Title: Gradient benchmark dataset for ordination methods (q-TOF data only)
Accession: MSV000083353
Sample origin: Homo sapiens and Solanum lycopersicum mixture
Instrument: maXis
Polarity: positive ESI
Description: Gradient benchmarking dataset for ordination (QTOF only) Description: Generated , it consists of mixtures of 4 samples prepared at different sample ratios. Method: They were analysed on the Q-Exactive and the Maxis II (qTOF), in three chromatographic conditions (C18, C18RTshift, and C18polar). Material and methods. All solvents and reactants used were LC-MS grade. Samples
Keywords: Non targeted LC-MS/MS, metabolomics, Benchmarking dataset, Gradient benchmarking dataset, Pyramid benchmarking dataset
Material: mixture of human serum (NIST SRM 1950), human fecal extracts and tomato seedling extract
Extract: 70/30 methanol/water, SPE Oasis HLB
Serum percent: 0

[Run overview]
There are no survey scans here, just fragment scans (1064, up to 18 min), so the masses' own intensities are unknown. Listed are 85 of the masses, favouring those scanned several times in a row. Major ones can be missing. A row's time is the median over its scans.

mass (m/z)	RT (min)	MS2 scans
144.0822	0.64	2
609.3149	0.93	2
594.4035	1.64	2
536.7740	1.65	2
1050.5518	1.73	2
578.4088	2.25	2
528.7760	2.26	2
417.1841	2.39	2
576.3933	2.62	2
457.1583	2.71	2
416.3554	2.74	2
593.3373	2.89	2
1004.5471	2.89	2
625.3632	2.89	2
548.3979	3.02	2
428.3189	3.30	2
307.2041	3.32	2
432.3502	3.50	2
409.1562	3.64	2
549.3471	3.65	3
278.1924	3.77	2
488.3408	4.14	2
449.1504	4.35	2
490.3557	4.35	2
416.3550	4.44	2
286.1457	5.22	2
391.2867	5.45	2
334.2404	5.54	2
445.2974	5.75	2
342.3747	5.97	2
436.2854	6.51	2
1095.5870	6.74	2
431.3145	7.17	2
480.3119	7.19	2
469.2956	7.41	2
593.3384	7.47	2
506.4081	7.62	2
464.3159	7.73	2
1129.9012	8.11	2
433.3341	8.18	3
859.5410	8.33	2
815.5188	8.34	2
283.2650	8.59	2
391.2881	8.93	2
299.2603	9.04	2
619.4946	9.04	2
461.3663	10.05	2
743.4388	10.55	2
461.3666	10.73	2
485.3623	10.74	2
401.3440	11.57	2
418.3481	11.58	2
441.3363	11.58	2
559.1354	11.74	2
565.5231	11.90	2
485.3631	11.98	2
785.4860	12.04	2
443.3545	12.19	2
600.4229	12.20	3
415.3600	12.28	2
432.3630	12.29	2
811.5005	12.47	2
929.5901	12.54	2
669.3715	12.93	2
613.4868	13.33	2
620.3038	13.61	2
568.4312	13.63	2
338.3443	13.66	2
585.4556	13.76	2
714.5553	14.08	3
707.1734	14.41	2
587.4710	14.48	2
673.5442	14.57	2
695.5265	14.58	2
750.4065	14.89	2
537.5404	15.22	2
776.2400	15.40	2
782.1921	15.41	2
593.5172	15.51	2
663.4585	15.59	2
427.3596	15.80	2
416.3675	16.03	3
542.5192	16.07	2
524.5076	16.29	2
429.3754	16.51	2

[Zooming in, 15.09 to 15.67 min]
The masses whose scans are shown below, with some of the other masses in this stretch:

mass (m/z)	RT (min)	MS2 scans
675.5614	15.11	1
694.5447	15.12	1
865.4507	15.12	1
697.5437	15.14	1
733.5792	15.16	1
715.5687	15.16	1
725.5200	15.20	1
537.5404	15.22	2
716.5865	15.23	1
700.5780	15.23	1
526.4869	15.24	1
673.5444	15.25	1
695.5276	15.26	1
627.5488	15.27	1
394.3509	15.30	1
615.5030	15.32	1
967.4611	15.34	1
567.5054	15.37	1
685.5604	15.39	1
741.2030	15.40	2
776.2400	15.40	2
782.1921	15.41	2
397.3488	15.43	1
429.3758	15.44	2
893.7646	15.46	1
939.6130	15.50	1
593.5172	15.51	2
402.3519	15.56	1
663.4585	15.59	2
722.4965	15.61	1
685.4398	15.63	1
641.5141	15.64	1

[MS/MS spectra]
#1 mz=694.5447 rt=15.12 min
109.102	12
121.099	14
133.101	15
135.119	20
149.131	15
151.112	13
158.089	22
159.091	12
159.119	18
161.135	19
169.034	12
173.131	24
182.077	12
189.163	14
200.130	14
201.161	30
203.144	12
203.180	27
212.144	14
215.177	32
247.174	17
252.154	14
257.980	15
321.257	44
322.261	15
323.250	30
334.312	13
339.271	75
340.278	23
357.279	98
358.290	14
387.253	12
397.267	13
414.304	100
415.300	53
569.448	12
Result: Ion formula probably C44H72NO5+. This scan alone may not settle the call.

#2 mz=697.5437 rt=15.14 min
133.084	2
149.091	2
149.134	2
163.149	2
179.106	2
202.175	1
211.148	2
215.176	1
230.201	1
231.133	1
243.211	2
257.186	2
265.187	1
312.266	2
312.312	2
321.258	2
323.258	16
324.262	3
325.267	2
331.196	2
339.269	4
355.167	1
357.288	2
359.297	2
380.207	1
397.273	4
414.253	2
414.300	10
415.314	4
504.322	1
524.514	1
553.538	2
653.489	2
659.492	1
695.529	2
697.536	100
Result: Ion C42H74NaO6+, likely [M+Na]+ of C42H74O6; structure open. Class: Steroids and steroid derivatives. This ion alone may not settle the call.
Peaks: 163.149: C12H19+; 211.148: C16H19+; 243.211: C18H27+; 321.258: C24H33+; 323.258: C20H35O3+; 339.269: C24H35O+; 397.273: C24H38NaO3+

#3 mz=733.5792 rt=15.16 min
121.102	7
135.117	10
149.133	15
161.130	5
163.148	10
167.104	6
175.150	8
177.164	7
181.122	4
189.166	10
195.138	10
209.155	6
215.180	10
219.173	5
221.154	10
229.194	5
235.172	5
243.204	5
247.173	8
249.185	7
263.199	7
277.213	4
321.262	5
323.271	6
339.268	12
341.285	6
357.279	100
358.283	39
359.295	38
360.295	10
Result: Ion formula probably C48H77O5+.
Peaks: 121.102: C9H13+; 135.117: C10H15+; 149.133: C11H17+; 163.148: C12H19+; 177.164: C13H21+; 181.122: C11H17O2+; 195.138: C12H19O2+; 215.180: C16H23+; 221.154: C14H21O2+; 249.185: C16H25O2+; 339.268: C24H35O+; 341.285: C24H37O+; 357.279: C24H37O2+; 359.295: C24H39O2+
Ranked candidates: CCC=CCC=CCC=CCC=CCC=CCCCCCCCC(=O)OC1CCC2(C)C(CCC3C2CC(O)C2(C)C(C(C)CCC(=O)O)CCC32)C1 as [M+H]+: 9%; CC(CCC(=O)O)C1CCC2C3CCC4CC(OC(=O)CCC(C)C5CCC6C7CCC8CC(O)CCC8(C)C7CC(O)C56C)CCC4(C)C3CCC12C as [M+H-H2O]+: 8%; CC(CCC(=O)OC1CCC2(C)C(C1)CC(O)C1C2CCC2(C)C(C(C)CCC(=O)O)CCC12)C1CCC2C3C(O)CC4CCCCC4(C)C3CCC12C as [M+H-H2O]+: 5%; CC(CCC(=O)OC1CCC2(C)C(CCC3C2CC(O)C2(C)C(C(C)CCC(=O)O)CCC32)C1)C1CCC2C3CCC4CC(O)CCC4(C)C3CCC12C as [M+H-H2O]+: 5%; CC(CCC(=O)OC1CCC2(C)C(C1)CC(O)C1C2CCC2(C)C(C(C)CCC(=O)O)CCC12)C1CCC2C3CCC4CC(O)CCC4(C)C3CCC12C as [M+H-H2O]+ (in silico): 4%; none of these: 69%

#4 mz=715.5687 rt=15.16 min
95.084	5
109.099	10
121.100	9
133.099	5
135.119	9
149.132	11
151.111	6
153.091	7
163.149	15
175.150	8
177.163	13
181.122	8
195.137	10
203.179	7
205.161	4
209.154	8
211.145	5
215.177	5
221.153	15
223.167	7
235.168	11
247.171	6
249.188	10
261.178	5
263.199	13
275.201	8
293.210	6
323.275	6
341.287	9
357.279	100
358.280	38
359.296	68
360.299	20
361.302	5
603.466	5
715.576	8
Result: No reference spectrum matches. Formula: undetermined. Small ions: 163.149 C12H19+, 149.132 C11H17+.

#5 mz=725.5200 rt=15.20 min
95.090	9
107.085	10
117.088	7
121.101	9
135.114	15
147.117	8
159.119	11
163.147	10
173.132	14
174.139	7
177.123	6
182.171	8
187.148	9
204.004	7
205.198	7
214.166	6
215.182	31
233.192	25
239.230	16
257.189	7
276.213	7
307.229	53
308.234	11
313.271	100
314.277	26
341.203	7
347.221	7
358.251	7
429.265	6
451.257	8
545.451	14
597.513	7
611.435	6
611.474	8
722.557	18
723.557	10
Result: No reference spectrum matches. Formula: undetermined. Precursor loses C6H12O6 to 545.451. Small ions: 173.132 C13H17+, 147.117 C11H15+.

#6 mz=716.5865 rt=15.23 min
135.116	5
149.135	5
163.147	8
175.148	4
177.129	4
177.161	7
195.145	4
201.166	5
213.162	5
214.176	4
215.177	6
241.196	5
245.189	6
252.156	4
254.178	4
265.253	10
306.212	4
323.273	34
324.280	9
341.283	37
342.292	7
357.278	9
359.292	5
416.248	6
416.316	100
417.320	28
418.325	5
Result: Ion C44H78NO6+, likely [M+H]+ of C44H77NO6; structure open. This scan alone may not settle the call.
Peaks: 175.148: C13H19+; 241.196: C18H25+; 265.253: C18H33O+; 323.273: C24H35+; 357.278: C24H37O2+; 416.316: C26H42NO3+
Ranked candidates for C44H77NO6 [M+H]+: CCCCCCC(O)CCCCCCCCCCC(=O)OC1CCC2(C)C(CCC3C2CCC2(C)C(C(C)CCC(=O)NCC(=O)O)CCC32)C1 (in silico): 14%; none of these: 86%

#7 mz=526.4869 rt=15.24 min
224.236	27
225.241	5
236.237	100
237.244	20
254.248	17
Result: Ion formula probably C32H64NO4+. This scan alone may not settle the call.
Peaks: 236.237: C16H30N+; 254.248: C16H32NO+

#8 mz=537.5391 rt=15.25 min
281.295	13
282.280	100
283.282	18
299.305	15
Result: Tentatively N-[2-(hexadecanoylamino)ethyl]hexadecanamide, CCCCCCCCCCCCCCCC(=O)NCCNC(=O)CCCCCCCCCCCCCCC or a related isomer (C34H68N2O2, [M+H]+). Class: Fatty Acyls.
Peaks: 281.295: C18H37N2+; 282.280: C18H36NO+
Ranked candidates for C34H68N2O2 [M+H]+: N-[2-(hexadecanoylamino)ethyl]hexadecanamide, CCCCCCCCCCCCCCCC(=O)NCCNC(=O)CCCCCCCCCCCCCCC: 50%; none of these: 50%

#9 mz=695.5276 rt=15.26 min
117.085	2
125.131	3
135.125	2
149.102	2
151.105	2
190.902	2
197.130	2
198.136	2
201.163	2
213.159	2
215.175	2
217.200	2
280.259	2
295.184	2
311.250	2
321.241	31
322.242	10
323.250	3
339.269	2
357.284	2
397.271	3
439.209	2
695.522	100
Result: Tentatively CCCCCCCCC=CCCCCCCCC(=O)OC1CCC2(C)C(C1)CC(O)C1C2CC(O)C2(C)C(C(C)CCC(=O)O)CCC12 or a related isomer (C42H72O6, [M+Na]+). This ion alone may not settle the call.
Peaks: 201.163: C15H21+; 321.241: C18H34NaO3+; 339.269: C24H35O+; 397.271: C24H38NaO3+; 695.522: precursor

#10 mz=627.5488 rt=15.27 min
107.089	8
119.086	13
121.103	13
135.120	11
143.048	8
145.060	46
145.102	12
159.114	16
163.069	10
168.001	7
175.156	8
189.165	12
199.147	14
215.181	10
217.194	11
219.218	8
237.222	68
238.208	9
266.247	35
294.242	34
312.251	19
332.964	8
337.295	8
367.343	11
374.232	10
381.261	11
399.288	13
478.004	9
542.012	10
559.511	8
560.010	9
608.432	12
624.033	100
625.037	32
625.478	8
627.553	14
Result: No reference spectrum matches. Formula: undetermined. Small ions: 145.102 C11H13+, 119.086 C9H11+.

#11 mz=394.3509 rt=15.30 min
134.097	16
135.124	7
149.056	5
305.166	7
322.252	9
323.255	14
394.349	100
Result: The ion is C28H44N+. This scan alone may not settle the call.

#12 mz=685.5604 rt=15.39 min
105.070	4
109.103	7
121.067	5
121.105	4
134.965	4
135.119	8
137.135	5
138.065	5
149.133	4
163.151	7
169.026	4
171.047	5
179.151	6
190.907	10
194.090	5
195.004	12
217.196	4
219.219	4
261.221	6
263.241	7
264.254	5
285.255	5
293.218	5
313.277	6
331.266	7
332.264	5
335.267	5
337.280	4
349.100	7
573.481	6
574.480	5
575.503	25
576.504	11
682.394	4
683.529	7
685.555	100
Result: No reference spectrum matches. Formula: undetermined. Small ions: 149.133 C11H17+, 105.070 C8H9+.

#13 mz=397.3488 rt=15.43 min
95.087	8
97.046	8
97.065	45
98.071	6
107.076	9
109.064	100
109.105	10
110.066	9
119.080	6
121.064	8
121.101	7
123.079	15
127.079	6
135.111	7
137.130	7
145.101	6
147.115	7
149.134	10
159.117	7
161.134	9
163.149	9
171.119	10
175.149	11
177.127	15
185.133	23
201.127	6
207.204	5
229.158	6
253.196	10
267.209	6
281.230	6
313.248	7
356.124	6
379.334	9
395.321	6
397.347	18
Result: Ion C28H45O+, likely [M+H]+ of C28H44O; structure open. Class: Steroids and steroid derivatives.
Peaks: 97.065: C6H9O+; 109.064: C7H9O+; 121.064: C8H9O+; 121.101: C9H13+; 145.101: C11H13+; 159.117: C12H15+; 175.149: C13H19+; 185.133: C14H17+; 201.127: C14H17O+ (loss of C14H28); 229.158: C16H21O+ (loss of C12H24); 253.196: C19H25+ (loss of C9H20O); 397.347: precursor
Ranked candidates for C28H44O [M+H]+: C=CC(C)CCCC(C)C1CCC2C3CCC4=CC(=O)CCC4(C)C3CCC12C: 15%; CC(C)=C(C)CCC(C)C1CCC2C3CCC4=CC(=O)CCC4(C)C3CCC12C: 8%; C=C(C)C(C)CCC(C)C1CCC2C3CCC4=CC(=O)CCC4(C)C3CCC12C: 7%; CC(C)C(C)C=CC(C)C1CCC2C3CCC4=CC(=O)CCC4(C)C3CCC12C: 4%; Ergosta-4,24(28)-dien-3-one, C=C(CCC(C)C1CCC2C3CCC4=CC(=O)CCC4(C)C3CCC12C)C(C)C: 4%; none of these: 62%

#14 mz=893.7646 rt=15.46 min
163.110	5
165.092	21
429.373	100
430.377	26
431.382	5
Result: The ion is C58H101O6+. This scan alone may not settle the call.
Peaks: 165.092: C10H13O2+; 429.373: C29H49O2+

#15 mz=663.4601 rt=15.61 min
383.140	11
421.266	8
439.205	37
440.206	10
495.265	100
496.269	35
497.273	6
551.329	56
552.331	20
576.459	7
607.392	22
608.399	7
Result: Putatively Tris(2,4-di-tert-butylphenyl)phosphate (C42H63O4P, [M+H]+): CC(C)(C)c1ccc(OP(=O)(Oc2ccc(C(C)(C)C)cc2C(C)(C)C)Oc2ccc(C(C)(C)C)cc2C(C)(C)C)c(C(C)(C)C)c1. (Organic acids and derivatives / Organic phosphoric acids and derivatives).
Peaks: 383.140: C22H24O4P+; 439.205: C26H32O4P+; 495.265: C30H40O4P+ (loss of C12H24); 551.329: C34H48O4P+ (loss of C8H16); 607.392: C38H56O4P+ (loss of C4H8)

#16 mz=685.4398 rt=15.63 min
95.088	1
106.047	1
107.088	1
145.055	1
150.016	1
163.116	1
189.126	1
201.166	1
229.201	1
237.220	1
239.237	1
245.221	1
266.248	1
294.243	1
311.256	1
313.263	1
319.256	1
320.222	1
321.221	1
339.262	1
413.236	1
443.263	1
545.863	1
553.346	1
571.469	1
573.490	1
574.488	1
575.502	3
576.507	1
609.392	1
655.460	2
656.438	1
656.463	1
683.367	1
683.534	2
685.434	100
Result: Comes out with scan 15, and together they fit one molecule, C42H63O4P, as [M+H]+ there and [M+Na]+ here. So this ion is probably C42H63NaO4P+.

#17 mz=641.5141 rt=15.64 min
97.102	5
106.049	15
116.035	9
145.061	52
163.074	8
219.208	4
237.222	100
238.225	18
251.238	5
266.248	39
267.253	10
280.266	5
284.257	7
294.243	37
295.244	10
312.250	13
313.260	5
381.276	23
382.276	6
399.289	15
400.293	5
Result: Ion C36H69N2O7+, likely [M+H]+ of C36H68N2O7; structure open.
Peaks: 97.102: C7H13+; 106.049: C3H8NO3+; 116.035: C4H6NO3+; 145.061: C5H9N2O3+; 237.222: C16H29O+; 266.248: C17H32NO+; 294.243: C18H32NO2+; 381.276: C21H37N2O4+
Ranked candidates for C36H68N2O7 [M+H]+: Topostin D (D640), CCCCCCCCCCCCCC(CC(=O)NCC(=O)NC(CO)C(=O)O)OC(=O)CCCCCCCCCCCC(C)C: 21%; CC(C)CCCCCCCCCCCC(=O)OC(CCCCCCCCCCC(C)C)CC(=O)NCC(=O)NC(CO)C(=O)O: 20%; NAGlySer 15:0/16:0, CCCCCCCCCCCCCCC(=O)OC(CCCCCCCC)CCCCCCC(=O)NCC(=O)NC(CO)C(=O)O: 13%; none of these: 46%

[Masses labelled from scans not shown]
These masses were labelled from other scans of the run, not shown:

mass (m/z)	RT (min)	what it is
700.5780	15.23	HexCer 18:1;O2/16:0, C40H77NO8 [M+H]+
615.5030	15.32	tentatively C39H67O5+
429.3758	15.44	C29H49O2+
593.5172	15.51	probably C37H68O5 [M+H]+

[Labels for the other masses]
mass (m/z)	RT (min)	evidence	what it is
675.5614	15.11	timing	probably [M+H]+ of the molecule that gives 697.5437 (C42H74O6)
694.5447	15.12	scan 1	tentatively C44H72NO5+
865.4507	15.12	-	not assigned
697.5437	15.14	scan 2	probably C42H74O6 [M+Na]+
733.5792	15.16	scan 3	tentatively C48H77O5+
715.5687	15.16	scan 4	not assigned
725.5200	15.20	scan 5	not assigned
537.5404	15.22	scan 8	tentatively N-[2-(hexadecanoylamino)ethyl]hexadecanamide or an isomer, C34H68N2O2 [M+H]+, usually a lab contaminant
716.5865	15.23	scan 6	probably C44H77NO6 [M+H]+
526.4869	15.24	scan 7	tentatively C32H64NO4+
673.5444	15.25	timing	probably [M+H]+ of the molecule that gives 695.5276 (C42H72O6)
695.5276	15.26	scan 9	tentatively CCCCCCCCC=CCCCCCCCC(=O)OC1CCC2(C)C(C1)CC(O)C1C2CC(O)C2(C)C(C(C)CCC(=O)O)CCC12 or an isomer, C42H72O6 [M+Na]+
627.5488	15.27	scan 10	not assigned
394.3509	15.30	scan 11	probably C28H44N+
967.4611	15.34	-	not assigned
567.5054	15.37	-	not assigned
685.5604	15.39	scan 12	not assigned
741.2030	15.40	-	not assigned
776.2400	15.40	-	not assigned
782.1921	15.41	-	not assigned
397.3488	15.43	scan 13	probably C28H44O [M+H]+
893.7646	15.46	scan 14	probably C58H101O6+
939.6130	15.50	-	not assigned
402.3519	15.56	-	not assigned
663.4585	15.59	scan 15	putatively Tris(2,4-di-tert-butylphenyl)phosphate, C42H63O4P [M+H]+, usually a lab contaminant
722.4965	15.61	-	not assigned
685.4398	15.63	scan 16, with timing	probably [M+Na]+ of the molecule that gives 663.4585 (putatively Tris(2,4-di-tert-butylphenyl)phosphate), usually a lab contaminant
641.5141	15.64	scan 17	probably C36H68N2O7 [M+H]+

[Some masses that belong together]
- At 15.14 min, 2 masses probably come from one molecule, C42H74O6: 697.5437 [M+Na]+ and 675.5614 [M+H]+.
- At 15.26 min, 2 masses probably come from one molecule, tentatively CCCCCCCCC=CCCCCCCCC(=O)OC1CCC2(C)C(C1)CC(O)C1C2CC(O)C2(C)C(C(C)CCC(=O)O)CCC12 or an isomer (C42H72O6): 695.5276 [M+Na]+ and 673.5444 [M+H]+.
- At 15.59 min, 2 masses probably come from one molecule, putatively Tris(2,4-di-tert-butylphenyl)phosphate (C42H63O4P), usually a lab contaminant: 663.4585 [M+H]+ and 685.4398 [M+Na]+.